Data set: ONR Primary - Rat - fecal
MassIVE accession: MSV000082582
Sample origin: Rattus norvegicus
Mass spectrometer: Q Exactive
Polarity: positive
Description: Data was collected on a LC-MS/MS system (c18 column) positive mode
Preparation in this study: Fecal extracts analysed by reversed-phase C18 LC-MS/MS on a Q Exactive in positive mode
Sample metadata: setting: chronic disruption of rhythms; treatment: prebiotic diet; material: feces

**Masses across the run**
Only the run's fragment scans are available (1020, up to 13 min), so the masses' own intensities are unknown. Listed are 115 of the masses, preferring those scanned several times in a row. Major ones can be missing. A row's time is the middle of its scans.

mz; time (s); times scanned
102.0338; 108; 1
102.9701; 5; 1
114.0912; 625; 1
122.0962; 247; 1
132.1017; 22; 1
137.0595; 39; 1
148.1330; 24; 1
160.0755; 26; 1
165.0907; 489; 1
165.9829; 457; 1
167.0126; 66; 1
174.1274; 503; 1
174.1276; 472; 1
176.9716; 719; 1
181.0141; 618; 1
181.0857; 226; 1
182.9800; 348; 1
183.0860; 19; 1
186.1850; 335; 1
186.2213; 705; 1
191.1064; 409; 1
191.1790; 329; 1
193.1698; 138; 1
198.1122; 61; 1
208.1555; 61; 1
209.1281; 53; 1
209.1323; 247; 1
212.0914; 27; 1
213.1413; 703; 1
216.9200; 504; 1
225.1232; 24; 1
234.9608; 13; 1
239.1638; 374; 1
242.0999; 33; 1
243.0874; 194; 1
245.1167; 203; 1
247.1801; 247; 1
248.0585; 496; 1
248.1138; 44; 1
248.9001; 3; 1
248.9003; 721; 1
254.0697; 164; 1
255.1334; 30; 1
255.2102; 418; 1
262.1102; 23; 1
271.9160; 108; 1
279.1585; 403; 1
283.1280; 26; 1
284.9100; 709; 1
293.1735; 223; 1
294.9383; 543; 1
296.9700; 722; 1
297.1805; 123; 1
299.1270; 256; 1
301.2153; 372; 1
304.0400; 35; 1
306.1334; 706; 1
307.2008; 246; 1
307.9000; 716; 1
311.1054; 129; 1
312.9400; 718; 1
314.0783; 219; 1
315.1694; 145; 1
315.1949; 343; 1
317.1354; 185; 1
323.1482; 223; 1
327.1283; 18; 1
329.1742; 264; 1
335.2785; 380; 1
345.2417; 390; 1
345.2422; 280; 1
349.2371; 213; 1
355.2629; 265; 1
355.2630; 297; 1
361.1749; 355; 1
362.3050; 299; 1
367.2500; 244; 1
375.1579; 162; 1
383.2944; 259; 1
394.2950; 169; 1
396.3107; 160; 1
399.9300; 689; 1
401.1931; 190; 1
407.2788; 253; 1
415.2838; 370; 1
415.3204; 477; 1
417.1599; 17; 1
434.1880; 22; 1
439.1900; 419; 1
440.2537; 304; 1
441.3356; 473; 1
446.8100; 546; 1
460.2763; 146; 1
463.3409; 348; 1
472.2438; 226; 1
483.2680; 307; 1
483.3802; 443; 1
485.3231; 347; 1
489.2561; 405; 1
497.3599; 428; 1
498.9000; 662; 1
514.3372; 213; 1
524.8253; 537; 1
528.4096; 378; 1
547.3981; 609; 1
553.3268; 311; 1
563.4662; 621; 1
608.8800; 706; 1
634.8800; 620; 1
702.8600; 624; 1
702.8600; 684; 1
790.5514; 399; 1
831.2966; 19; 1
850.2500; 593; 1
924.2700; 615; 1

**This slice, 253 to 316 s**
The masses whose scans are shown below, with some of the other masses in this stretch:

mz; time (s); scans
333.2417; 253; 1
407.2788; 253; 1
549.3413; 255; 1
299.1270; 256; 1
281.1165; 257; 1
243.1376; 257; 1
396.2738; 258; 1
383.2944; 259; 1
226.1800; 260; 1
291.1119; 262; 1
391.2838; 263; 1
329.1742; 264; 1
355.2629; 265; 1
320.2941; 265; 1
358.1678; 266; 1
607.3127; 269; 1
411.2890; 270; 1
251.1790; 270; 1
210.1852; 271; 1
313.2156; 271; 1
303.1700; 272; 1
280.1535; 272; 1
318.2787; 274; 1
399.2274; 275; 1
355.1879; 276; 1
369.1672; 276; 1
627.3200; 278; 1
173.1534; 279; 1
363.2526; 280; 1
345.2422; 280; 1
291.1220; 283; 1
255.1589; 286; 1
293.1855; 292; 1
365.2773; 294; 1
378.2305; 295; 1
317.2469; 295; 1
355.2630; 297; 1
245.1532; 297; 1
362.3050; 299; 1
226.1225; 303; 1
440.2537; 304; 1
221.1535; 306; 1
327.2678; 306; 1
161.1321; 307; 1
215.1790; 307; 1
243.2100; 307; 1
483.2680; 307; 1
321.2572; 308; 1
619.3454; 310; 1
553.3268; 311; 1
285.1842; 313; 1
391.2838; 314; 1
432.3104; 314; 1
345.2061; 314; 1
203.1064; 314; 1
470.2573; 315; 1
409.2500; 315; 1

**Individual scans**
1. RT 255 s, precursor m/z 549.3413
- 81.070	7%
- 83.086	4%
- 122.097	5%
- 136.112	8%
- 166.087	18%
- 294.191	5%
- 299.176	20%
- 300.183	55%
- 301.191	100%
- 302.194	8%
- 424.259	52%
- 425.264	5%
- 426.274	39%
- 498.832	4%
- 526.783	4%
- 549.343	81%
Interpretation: Ion C32H45N4O4+, likely [M+H]+ of C32H44N4O4; structure open. Likely class: Tetrapyrroles and derivatives.
Assigned peaks:
m/z 81.070 C6H9+
m/z 83.086 C6H11+
m/z 122.097 C8H12N+
m/z 136.112 C9H14N+
m/z 166.087 C9H12NO2+
m/z 299.176 C18H23N2O2+
m/z 300.183 C18H24N2O2+•
m/z 301.191 C18H25N2O2+
m/z 424.259 C25H34N3O3+
m/z 426.274 C25H36N3O3+
m/z 549.343 precursor

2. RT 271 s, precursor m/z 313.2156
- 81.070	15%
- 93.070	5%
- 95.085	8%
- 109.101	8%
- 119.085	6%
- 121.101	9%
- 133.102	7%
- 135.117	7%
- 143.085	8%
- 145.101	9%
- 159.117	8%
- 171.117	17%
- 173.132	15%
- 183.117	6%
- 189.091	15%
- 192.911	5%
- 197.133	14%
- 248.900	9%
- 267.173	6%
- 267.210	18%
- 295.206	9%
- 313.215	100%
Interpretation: Composition C21H29O2+; not identified further.
Assigned peaks:
m/z 81.070 C6H9+
m/z 93.070 C7H9+
m/z 95.085 C7H11+
m/z 109.101 C8H13+
m/z 119.085 C9H11+
m/z 121.101 C9H13+
m/z 133.102 C10H13+
m/z 135.117 C10H15+
m/z 143.085 C11H11+
m/z 145.101 C11H13+
m/z 159.117 C12H15+
m/z 171.117 C13H15+
m/z 173.132 C13H17+
m/z 183.117 C14H15+
m/z 189.091 C12H13O2+
m/z 197.133 C15H17+
m/z 267.210 C20H27+ (loss of CH2O2)
m/z 295.206 C21H27O+ (loss of H2O)
m/z 313.215 precursor

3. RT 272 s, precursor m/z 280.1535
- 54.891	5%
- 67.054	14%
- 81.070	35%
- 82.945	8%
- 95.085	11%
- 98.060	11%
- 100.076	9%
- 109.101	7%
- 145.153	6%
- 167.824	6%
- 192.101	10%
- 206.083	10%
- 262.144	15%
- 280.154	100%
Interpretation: Ion formula probably C15H22NO4+.
Assigned peaks:
m/z 67.054 C5H7+
m/z 81.070 C6H9+
m/z 95.085 C7H11+
m/z 98.060 C5H8NO+
m/z 100.076 C5H10NO+
m/z 109.101 C8H13+
m/z 192.101 C11H14NO2+ (loss of C4H8O2)
m/z 262.144 C15H20NO3+ (loss of H2O)
m/z 280.154 precursor

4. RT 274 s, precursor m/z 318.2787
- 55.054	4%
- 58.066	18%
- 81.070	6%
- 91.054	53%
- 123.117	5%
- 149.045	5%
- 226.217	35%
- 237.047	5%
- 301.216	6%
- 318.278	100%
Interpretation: Composition C21H36NO+; not identified further. Likely class: Benzene and substituted derivatives.
Assigned peaks:
m/z 55.054 C4H7+
m/z 58.066 C3H8N+
m/z 81.070 C6H9+
m/z 91.054 C7H7+
m/z 123.117 C9H15+
m/z 226.217 C14H28NO+ (loss of C7H8)
m/z 318.278 precursor

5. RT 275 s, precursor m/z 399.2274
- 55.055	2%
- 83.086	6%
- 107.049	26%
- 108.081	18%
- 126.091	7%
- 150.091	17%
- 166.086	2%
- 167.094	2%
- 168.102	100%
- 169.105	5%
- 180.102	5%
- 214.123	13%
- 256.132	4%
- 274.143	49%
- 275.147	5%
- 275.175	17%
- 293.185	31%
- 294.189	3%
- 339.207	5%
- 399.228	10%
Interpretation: Ion C23H31N2O4+, likely [M+H]+ of C23H30N2O4; structure open.
Assigned peaks:
m/z 83.086 C6H11+
m/z 107.049 C7H7O+
m/z 108.081 C7H10N+
m/z 126.091 C7H12NO+
m/z 150.091 C9H12NO+
m/z 168.102 C9H14NO2+
m/z 180.102 C10H14NO2+
m/z 214.123 C14H16NO+
m/z 256.132 C16H18NO2+
m/z 274.143 C16H20NO3+
m/z 275.175 C16H23N2O2+
m/z 293.185 C16H25N2O3+
m/z 339.207 C21H27N2O2+ (loss of C2H4O2)
m/z 399.228 precursor

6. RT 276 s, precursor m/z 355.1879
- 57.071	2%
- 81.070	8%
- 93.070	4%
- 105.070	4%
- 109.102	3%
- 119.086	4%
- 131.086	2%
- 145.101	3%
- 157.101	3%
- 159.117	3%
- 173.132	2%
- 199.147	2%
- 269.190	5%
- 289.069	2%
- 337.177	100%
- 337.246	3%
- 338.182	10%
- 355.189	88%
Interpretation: Ion C20H28NaO4+, likely [M+Na]+ of C20H28O4; structure open. Likely class: Prenol lipids.
Assigned peaks:
m/z 81.070 C6H9+
m/z 269.190 C19H25O+ (loss of CH3NaO3)
m/z 337.177 C20H26NaO3+ (loss of H2O)
m/z 355.189 precursor

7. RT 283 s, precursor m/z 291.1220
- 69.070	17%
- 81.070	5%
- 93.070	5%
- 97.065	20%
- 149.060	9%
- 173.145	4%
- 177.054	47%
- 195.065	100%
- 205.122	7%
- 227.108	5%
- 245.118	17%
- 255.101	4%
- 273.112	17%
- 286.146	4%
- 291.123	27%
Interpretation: Ion C16H19O5+, likely [M+H]+ of C16H18O5; structure open.
Assigned peaks:
m/z 69.070 C5H9+
m/z 81.070 C6H9+
m/z 93.070 C7H9+
m/z 97.065 C6H9O+
m/z 149.060 C9H9O2+
m/z 177.054 C10H9O3+
m/z 195.065 C10H11O4+ (loss of C6H8O)
m/z 205.122 C13H17O2+ (loss of C3H2O3)
m/z 245.118 C15H17O3+ (loss of CH2O2)
m/z 255.101 C16H15O3+ (loss of 2 H2O)
m/z 273.112 C16H17O4+ (loss of H2O)
m/z 291.123 precursor

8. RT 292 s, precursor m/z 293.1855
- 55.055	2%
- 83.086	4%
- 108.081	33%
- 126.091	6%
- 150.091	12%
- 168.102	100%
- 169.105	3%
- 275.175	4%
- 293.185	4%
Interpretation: Composition C16H25N2O3+; not identified further.
Assigned peaks:
m/z 83.086 C6H11+
m/z 108.081 C7H10N+
m/z 126.091 C7H12NO+
m/z 150.091 C9H12NO+
m/z 168.102 C9H14NO2+
m/z 275.175 C16H23N2O2+ (loss of H2O)
m/z 293.185 precursor

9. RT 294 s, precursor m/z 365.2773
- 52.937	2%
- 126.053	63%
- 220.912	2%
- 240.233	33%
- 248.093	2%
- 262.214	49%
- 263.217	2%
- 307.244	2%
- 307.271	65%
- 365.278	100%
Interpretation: Lauramidopropyl betaine, CCCCCCCCCCCC(=O)NCCC[N+](C)(C)CC(=O)[O-] or a close isomer (C19H38N2O3, [M+Na]+). Likely class: Carboxylic acids and derivatives.
Assigned peaks:
m/z 126.053 C4H9NNaO2+
m/z 240.233 C15H30NO+
m/z 262.214 C15H29NNaO+
m/z 307.271 C17H36N2NaO+ (loss of C2H2O2)
m/z 365.278 precursor

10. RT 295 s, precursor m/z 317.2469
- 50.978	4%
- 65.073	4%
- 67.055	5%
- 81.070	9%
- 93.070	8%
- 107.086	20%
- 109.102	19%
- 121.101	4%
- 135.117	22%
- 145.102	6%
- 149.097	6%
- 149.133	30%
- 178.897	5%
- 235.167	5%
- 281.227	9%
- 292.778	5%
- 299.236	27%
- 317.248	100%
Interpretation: Composition C21H33O2+; not identified further. Likely class: Steroids and steroid derivatives.
Ranked candidates for C21H32O2 [M+H]+:
CC(=O)C1=CCC2C3CCC4CC(O)CCC4(C)C3CCC12C 0.23
CC(=O)C1CC(=O)C2C3CCC4CCCCC4(C)C3CCC12C 0.03
other 0.74
Assigned peaks:
m/z 67.055 C5H7+
m/z 81.070 C6H9+
m/z 93.070 C7H9+
m/z 107.086 C8H11+
m/z 109.102 C8H13+
m/z 121.101 C9H13+
m/z 135.117 C10H15+
m/z 145.102 C11H13+
m/z 149.097 C10H13O+
m/z 149.133 C11H17+
m/z 281.227 C21H29+ (loss of 2 H2O)
m/z 299.236 C21H31O+ (loss of H2O)
m/z 317.248 precursor

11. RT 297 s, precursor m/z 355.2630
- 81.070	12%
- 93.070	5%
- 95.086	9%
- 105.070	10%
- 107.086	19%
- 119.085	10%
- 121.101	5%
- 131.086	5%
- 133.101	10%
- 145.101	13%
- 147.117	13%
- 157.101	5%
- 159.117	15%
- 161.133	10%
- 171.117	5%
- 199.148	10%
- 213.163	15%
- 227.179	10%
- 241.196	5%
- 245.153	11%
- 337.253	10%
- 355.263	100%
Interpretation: Composition C24H35O2+; not identified further. Likely class: Steroids and steroid derivatives.
Assigned peaks:
m/z 81.070 C6H9+
m/z 93.070 C7H9+
m/z 95.086 C7H11+
m/z 105.070 C8H9+
m/z 107.086 C8H11+
m/z 119.085 C9H11+
m/z 121.101 C9H13+
m/z 131.086 C10H11+
m/z 133.101 C10H13+
m/z 145.101 C11H13+
m/z 147.117 C11H15+
m/z 157.101 C12H13+
m/z 159.117 C12H15+
m/z 161.133 C12H17+
m/z 171.117 C13H15+
m/z 199.148 C15H19+
m/z 213.163 C16H21+
m/z 227.179 C17H23+
m/z 241.196 C18H25+
m/z 245.153 C16H21O2+
m/z 337.253 C24H33O+ (loss of H2O)
m/z 355.263 precursor

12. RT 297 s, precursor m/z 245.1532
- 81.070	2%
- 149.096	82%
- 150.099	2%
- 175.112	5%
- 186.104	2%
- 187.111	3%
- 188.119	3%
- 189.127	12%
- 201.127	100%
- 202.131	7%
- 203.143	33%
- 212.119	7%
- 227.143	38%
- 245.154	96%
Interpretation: Composition C16H21O2+; not identified further. Likely class: Benzopyrans.
Assigned peaks:
m/z 149.096 C10H13O+ (loss of C6H8O)
m/z 175.112 C12H15O+ (loss of C4H6O)
m/z 189.127 C13H17O+ (loss of C3H4O)
m/z 201.127 C14H17O+ (loss of C2H4O)
m/z 203.143 C14H19O+ (loss of C2H2O)
m/z 227.143 C16H19O+ (loss of H2O)
m/z 245.154 precursor

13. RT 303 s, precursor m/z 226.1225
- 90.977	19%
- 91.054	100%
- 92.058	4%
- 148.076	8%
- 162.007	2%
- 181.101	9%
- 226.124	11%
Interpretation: Composition C15H16NO+; not identified further.
Assigned peaks:
m/z 91.054 C7H7+
m/z 148.076 C9H10NO+ (loss of C6H6)
m/z 181.101 C14H13+ (loss of CH3NO)
m/z 226.124 precursor

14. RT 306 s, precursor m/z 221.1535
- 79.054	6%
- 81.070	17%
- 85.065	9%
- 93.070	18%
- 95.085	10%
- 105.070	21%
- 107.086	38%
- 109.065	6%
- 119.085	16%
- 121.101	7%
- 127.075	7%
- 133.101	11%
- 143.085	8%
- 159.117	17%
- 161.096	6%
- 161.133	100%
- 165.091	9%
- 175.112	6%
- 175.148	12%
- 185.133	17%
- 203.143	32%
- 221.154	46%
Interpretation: Ion C14H21O2+, likely [M+H]+ of C14H20O2; structure open.
Assigned peaks:
m/z 79.054 C6H7+
m/z 81.070 C6H9+
m/z 85.065 C5H9O+
m/z 93.070 C7H9+
m/z 95.085 C7H11+
m/z 105.070 C8H9+
m/z 107.086 C8H11+
m/z 109.065 C7H9O+
m/z 119.085 C9H11+
m/z 121.101 C9H13+
m/z 127.075 C7H11O2+ (loss of C7H10)
m/z 133.101 C10H13+ (loss of C4H8O2)
m/z 143.085 C11H11+
m/z 159.117 C12H15+ (loss of C2H6O2)
m/z 161.096 C11H13O+ (loss of C3H8O)
m/z 161.133 C12H17+ (loss of C2H4O2)
m/z 165.091 C10H13O2+ (loss of C4H8)
m/z 175.112 C12H15O+ (loss of C2H6O)
m/z 175.148 C13H19+ (loss of CH2O2)
m/z 185.133 C14H17+ (loss of 2 H2O)
m/z 203.143 C14H19O+ (loss of H2O)
m/z 221.154 precursor

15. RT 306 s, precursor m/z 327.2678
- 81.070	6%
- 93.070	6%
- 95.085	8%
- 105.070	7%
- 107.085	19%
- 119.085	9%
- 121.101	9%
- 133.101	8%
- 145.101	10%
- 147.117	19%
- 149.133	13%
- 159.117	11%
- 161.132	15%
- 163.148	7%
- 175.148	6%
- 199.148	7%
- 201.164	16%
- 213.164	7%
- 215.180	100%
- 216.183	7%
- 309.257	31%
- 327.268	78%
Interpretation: Composition C23H35O+; not identified further. Likely class: Steroids and steroid derivatives.
Assigned peaks:
m/z 81.070 C6H9+
m/z 93.070 C7H9+
m/z 95.085 C7H11+
m/z 105.070 C8H9+
m/z 107.085 C8H11+
m/z 119.085 C9H11+
m/z 121.101 C9H13+
m/z 133.101 C10H13+
m/z 145.101 C11H13+
m/z 147.117 C11H15+
m/z 149.133 C11H17+
m/z 159.117 C12H15+
m/z 161.132 C12H17+
m/z 163.148 C12H19+
m/z 175.148 C13H19+
m/z 199.148 C15H19+
m/z 201.164 C15H21+
m/z 213.164 C16H21+
m/z 215.180 C16H23+
m/z 309.257 C23H33+ (loss of H2O)
m/z 327.268 precursor

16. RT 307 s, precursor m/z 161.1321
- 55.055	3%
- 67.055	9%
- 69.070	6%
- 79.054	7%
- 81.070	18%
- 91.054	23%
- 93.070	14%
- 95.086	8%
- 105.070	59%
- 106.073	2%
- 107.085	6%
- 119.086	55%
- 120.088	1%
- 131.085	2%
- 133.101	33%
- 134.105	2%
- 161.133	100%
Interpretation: Composition C12H17+; not identified further.
Assigned peaks:
m/z 55.055 C4H7+
m/z 67.055 C5H7+ (loss of C7H10)
m/z 69.070 C5H9+ (loss of C7H8)
m/z 79.054 C6H7+ (loss of C6H10)
m/z 81.070 C6H9+ (loss of C6H8)
m/z 91.054 C7H7+ (loss of C5H10)
m/z 93.070 C7H9+ (loss of C5H8)
m/z 95.086 C7H11+ (loss of C5H6)
m/z 105.070 C8H9+ (loss of C4H8)
m/z 107.085 C8H11+ (loss of C4H6)
m/z 119.086 C9H11+ (loss of C3H6)
m/z 133.101 C10H13+ (loss of C2H4)
m/z 161.133 precursor

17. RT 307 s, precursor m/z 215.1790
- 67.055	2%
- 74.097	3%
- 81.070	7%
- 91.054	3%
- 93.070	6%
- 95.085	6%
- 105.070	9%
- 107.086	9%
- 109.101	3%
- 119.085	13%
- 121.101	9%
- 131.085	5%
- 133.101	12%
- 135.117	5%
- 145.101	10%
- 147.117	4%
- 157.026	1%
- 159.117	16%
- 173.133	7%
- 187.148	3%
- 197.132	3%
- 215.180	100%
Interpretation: Composition C16H23+; not identified further.
Assigned peaks:
m/z 67.055 C5H7+
m/z 81.070 C6H9+
m/z 91.054 C7H7+
m/z 93.070 C7H9+
m/z 95.085 C7H11+
m/z 105.070 C8H9+
m/z 107.086 C8H11+
m/z 109.101 C8H13+
m/z 119.085 C9H11+ (loss of C7H12)
m/z 121.101 C9H13+ (loss of C7H10)
m/z 131.085 C10H11+ (loss of C6H12)
m/z 133.101 C10H13+ (loss of C6H10)
m/z 135.117 C10H15+ (loss of C6H8)
m/z 145.101 C11H13+ (loss of C5H10)
m/z 147.117 C11H15+ (loss of C5H8)
m/z 159.117 C12H15+ (loss of C4H8)
m/z 173.133 C13H17+ (loss of C3H6)
m/z 187.148 C14H19+ (loss of C2H4)
m/z 215.180 precursor

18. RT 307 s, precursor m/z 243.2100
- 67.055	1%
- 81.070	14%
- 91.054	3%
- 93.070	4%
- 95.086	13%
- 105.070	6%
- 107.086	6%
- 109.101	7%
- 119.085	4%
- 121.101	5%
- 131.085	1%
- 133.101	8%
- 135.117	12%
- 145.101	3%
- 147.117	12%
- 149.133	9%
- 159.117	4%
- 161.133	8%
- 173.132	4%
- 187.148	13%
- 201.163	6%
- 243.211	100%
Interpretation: Composition C18H27+; not identified further.
Assigned peaks:
m/z 67.055 C5H7+
m/z 81.070 C6H9+
m/z 91.054 C7H7+
m/z 93.070 C7H9+
m/z 95.086 C7H11+
m/z 105.070 C8H9+
m/z 107.086 C8H11+
m/z 109.101 C8H13+
m/z 119.085 C9H11+
m/z 121.101 C9H13+
m/z 131.085 C10H11+
m/z 133.101 C10H13+
m/z 135.117 C10H15+
m/z 145.101 C11H13+ (loss of C7H14)
m/z 147.117 C11H15+ (loss of C7H12)
m/z 149.133 C11H17+ (loss of C7H10)
m/z 159.117 C12H15+ (loss of C6H12)
m/z 161.133 C12H17+ (loss of C6H10)
m/z 173.132 C13H17+ (loss of C5H10)
m/z 187.148 C14H19+ (loss of C4H8)
m/z 201.163 C15H21+ (loss of C3H6)
m/z 243.211 precursor

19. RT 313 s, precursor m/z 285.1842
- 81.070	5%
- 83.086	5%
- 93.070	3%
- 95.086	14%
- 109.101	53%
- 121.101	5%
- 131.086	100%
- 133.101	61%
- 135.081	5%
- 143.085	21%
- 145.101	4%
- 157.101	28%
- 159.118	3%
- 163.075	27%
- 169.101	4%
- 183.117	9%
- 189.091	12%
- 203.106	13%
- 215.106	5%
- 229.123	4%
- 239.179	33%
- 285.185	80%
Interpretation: Composition C19H25O2+; not identified further.
Assigned peaks:
m/z 81.070 C6H9+
m/z 83.086 C6H11+
m/z 95.086 C7H11+
m/z 109.101 C8H13+
m/z 121.101 C9H13+
m/z 131.086 C10H11+
m/z 133.101 C10H13+
m/z 135.081 C9H11O+
m/z 143.085 C11H11+
m/z 145.101 C11H13+
m/z 157.101 C12H13+
m/z 163.075 C10H11O2+
m/z 183.117 C14H15+
m/z 189.091 C12H13O2+ (loss of C7H12)
m/z 203.106 C13H15O2+ (loss of C6H10)
m/z 215.106 C14H15O2+ (loss of C5H10)
m/z 229.123 C15H17O2+ (loss of C4H8)
m/z 239.179 C18H23+ (loss of CH2O2)
m/z 285.185 precursor

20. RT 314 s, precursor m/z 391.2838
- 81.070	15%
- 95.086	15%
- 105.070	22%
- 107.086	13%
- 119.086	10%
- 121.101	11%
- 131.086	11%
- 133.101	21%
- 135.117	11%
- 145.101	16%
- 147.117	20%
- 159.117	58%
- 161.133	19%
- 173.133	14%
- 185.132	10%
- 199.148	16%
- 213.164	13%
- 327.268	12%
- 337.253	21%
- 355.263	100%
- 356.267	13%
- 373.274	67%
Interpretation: Composition C24H39O4+; not identified further. Likely class: Steroids and steroid derivatives.
Assigned peaks:
m/z 81.070 C6H9+
m/z 95.086 C7H11+
m/z 105.070 C8H9+
m/z 107.086 C8H11+
m/z 119.086 C9H11+
m/z 121.101 C9H13+
m/z 131.086 C10H11+
m/z 133.101 C10H13+
m/z 135.117 C10H15+
m/z 145.101 C11H13+
m/z 147.117 C11H15+
m/z 159.117 C12H15+
m/z 161.133 C12H17+
m/z 173.133 C13H17+
m/z 185.132 C14H17+
m/z 199.148 C15H19+
m/z 213.164 C16H21+
m/z 327.268 C23H35O+ (loss of CH2O2 + H2O)
m/z 337.253 C24H33O+ (loss of 3 H2O)
m/z 355.263 C24H35O2+ (loss of 2 H2O)
m/z 373.274 C24H37O3+ (loss of H2O)

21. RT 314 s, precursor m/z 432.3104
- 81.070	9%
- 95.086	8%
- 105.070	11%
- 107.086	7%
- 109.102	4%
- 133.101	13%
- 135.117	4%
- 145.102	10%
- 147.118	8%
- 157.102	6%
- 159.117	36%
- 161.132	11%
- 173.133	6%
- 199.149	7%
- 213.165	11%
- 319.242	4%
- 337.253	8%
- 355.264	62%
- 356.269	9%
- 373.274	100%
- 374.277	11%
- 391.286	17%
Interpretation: Composition C26H42NO4+; not identified further. Another ion of the same compound would help confirm this.
Assigned peaks:
m/z 81.070 C6H9+
m/z 95.086 C7H11+
m/z 105.070 C8H9+
m/z 107.086 C8H11+
m/z 109.102 C8H13+
m/z 133.101 C10H13+
m/z 145.102 C11H13+
m/z 157.102 C12H13+
m/z 159.117 C12H15+
m/z 161.132 C12H17+
m/z 173.133 C13H17+
m/z 199.149 C15H19+
m/z 337.253 C24H33O+
m/z 355.264 C24H35O2+ (loss of C2H7NO2)
m/z 373.274 C24H37O3+ (loss of C2H5NO)

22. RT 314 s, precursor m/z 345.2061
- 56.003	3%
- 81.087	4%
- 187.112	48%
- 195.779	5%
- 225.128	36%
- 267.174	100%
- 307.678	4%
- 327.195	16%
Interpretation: Ion C21H29O4+, likely [M+H]+ of C21H28O4; structure open. Likely class: Prenol lipids.
Ranked candidates for C21H28O4 [M+H]+:
COC(=O)C1(C)CCCC2(C)c3ccc(C(C)C)cc3C(=O)C(O)C12 0.14
Methyl 15-hydroxy-7-oxodehydroabietate, COC(=O)C1(C)CCCC2(C)c3ccc(C(C)(C)O)cc3C(=O)CC12 0.06
other 0.80
Assigned peaks:
m/z 187.112 C13H15O+
m/z 225.128 C16H17O+
m/z 267.174 C19H23O+ (loss of C2H6O3)
m/z 327.195 C21H27O3+ (loss of H2O)

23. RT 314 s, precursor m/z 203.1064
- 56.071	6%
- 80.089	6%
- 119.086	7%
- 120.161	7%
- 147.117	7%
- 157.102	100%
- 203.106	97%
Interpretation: Composition C13H15O2+; not identified further.
Assigned peaks:
m/z 119.086 C9H11+ (loss of C4H4O2)
m/z 147.117 C11H15+ (loss of C2O2)
m/z 157.102 C12H13+ (loss of CH2O2)
m/z 203.106 precursor

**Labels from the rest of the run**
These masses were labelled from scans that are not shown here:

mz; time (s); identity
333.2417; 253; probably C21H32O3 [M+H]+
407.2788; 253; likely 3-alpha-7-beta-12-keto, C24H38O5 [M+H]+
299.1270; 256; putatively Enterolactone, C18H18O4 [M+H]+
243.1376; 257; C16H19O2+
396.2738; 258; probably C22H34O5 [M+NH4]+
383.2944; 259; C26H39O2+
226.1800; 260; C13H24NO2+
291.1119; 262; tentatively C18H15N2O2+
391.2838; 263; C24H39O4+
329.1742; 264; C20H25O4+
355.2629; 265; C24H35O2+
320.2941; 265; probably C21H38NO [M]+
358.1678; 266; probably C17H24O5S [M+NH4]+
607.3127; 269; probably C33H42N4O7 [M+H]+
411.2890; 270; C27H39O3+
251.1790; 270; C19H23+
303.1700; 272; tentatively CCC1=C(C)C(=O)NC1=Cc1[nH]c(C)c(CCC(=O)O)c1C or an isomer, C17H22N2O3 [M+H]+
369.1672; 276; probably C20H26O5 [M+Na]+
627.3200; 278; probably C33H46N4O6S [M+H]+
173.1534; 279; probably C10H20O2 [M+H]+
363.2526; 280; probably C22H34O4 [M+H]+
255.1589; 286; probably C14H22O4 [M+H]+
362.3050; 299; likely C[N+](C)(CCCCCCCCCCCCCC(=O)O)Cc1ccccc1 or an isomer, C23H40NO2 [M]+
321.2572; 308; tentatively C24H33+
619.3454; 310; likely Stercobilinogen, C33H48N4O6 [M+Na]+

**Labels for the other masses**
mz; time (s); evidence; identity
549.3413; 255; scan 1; probably C32H44N4O4 [M+H]+
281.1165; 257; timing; probably [M+H-H2O]+ of the molecule that gives 299.1270 (putatively Enterolactone)
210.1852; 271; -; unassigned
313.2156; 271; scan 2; C21H29O2+
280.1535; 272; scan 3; tentatively C15H22NO4+
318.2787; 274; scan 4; C21H36NO+
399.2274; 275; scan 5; probably C23H30N2O4 [M+H]+
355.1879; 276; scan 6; probably C20H28O4 [M+Na]+
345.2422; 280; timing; probably [M+H-H2O]+ of the molecule that gives 363.2526 (C22H34O4)
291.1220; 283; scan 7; probably C16H18O5 [M+H]+
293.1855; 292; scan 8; C16H25N2O3+
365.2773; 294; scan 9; Lauramidopropyl betaine or an isomer, C19H38N2O3 [M+Na]+, usually a lab contaminant
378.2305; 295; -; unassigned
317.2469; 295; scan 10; C21H33O2+
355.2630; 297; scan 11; C24H35O2+
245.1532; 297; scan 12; C16H21O2+
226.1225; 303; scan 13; C15H16NO+
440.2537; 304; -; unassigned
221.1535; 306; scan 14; probably C14H20O2 [M+H]+
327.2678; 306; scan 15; C23H35O+
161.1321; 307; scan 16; C12H17+
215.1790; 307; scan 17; C16H23+
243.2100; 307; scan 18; C18H27+
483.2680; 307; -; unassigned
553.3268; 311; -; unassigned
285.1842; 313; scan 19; C19H25O2+
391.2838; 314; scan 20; C24H39O4+
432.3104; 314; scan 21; probably C26H42NO4+
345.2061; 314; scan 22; probably C21H28O4 [M+H]+
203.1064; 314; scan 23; C13H15O2+
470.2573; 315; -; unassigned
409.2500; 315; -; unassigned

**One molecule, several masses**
- At 256 s, 2 masses probably come from one molecule, putatively Enterolactone (C18H18O4): 299.1270 [M+H]+ and 281.1165 [M+H-H2O]+.
- At 280 s, 2 masses probably come from one molecule, C22H34O4: 363.2526 [M+H]+ and 345.2422 [M+H-H2O]+.